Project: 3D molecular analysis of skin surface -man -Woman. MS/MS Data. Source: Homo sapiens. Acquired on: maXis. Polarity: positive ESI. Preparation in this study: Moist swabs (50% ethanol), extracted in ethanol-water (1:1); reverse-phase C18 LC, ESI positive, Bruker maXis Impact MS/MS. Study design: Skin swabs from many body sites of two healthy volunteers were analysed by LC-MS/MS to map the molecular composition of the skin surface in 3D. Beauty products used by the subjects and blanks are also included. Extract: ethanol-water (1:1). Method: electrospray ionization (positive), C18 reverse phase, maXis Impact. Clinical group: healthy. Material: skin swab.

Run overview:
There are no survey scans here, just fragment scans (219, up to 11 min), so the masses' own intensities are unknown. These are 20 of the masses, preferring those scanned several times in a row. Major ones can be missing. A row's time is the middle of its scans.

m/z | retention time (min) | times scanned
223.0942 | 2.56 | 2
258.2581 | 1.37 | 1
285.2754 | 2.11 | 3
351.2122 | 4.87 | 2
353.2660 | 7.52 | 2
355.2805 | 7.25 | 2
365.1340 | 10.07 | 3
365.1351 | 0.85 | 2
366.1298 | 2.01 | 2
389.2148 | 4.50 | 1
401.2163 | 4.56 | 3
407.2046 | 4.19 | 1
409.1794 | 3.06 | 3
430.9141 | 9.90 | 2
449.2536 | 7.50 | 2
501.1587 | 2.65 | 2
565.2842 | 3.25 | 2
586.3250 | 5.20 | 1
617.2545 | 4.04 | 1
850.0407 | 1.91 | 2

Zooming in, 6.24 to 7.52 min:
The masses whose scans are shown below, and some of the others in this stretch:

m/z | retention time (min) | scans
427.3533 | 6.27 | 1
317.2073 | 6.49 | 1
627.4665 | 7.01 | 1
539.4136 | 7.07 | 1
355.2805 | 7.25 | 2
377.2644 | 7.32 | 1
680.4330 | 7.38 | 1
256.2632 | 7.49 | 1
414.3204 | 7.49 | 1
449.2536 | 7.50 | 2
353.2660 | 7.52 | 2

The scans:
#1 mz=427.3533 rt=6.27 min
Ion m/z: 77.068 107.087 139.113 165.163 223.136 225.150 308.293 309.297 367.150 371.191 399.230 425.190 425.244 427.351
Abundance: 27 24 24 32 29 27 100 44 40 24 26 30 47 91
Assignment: Best ion formula, uncertain: C24H47N2O4+. Some main peaks are unassigned, so the spectrum may be mixed.

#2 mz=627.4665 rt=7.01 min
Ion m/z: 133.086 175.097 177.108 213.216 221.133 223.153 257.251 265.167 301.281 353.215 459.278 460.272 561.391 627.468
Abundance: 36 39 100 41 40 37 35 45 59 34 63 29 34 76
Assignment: C32H67O11+; most likely C32H66O11 as [M+H]+. No structure assigned. Some main peaks are unassigned, so the spectrum may be mixed.

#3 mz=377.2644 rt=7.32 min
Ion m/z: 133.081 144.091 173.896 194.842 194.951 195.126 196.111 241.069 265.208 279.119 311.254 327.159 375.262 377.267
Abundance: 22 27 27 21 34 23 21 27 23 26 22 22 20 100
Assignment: Best ion formula, uncertain: C21H38NaO4+. This ion alone may not settle the call. Some main peaks are unassigned, so the spectrum may be mixed.

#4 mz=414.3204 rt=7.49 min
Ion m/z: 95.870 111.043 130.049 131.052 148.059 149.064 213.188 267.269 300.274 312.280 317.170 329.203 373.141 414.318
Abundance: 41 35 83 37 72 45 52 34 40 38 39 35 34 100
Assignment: Tentatively Glu-C18:0, CCCCCCCCCCCCCCCCCC(=O)NC(CCC(=O)O)C(=O)O or a related isomer (C23H43NO5, [M+H]+). Some main peaks are unassigned, so the spectrum may be mixed.

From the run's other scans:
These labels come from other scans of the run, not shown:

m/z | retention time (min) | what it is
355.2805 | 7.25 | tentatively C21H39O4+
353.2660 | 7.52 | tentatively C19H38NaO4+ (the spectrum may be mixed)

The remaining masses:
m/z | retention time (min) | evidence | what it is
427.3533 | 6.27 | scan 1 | tentatively C24H47N2O4+ (the spectrum may be mixed)
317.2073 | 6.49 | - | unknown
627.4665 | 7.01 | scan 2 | probably C32H66O11 [M+H]+ (the spectrum may be mixed)
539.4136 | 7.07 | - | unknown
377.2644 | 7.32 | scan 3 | tentatively C21H38NaO4+ (the spectrum may be mixed)
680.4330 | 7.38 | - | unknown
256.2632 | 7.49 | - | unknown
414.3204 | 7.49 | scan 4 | tentatively Glu-C18:0 or an isomer, C23H43NO5 [M+H]+ (the spectrum may be mixed)
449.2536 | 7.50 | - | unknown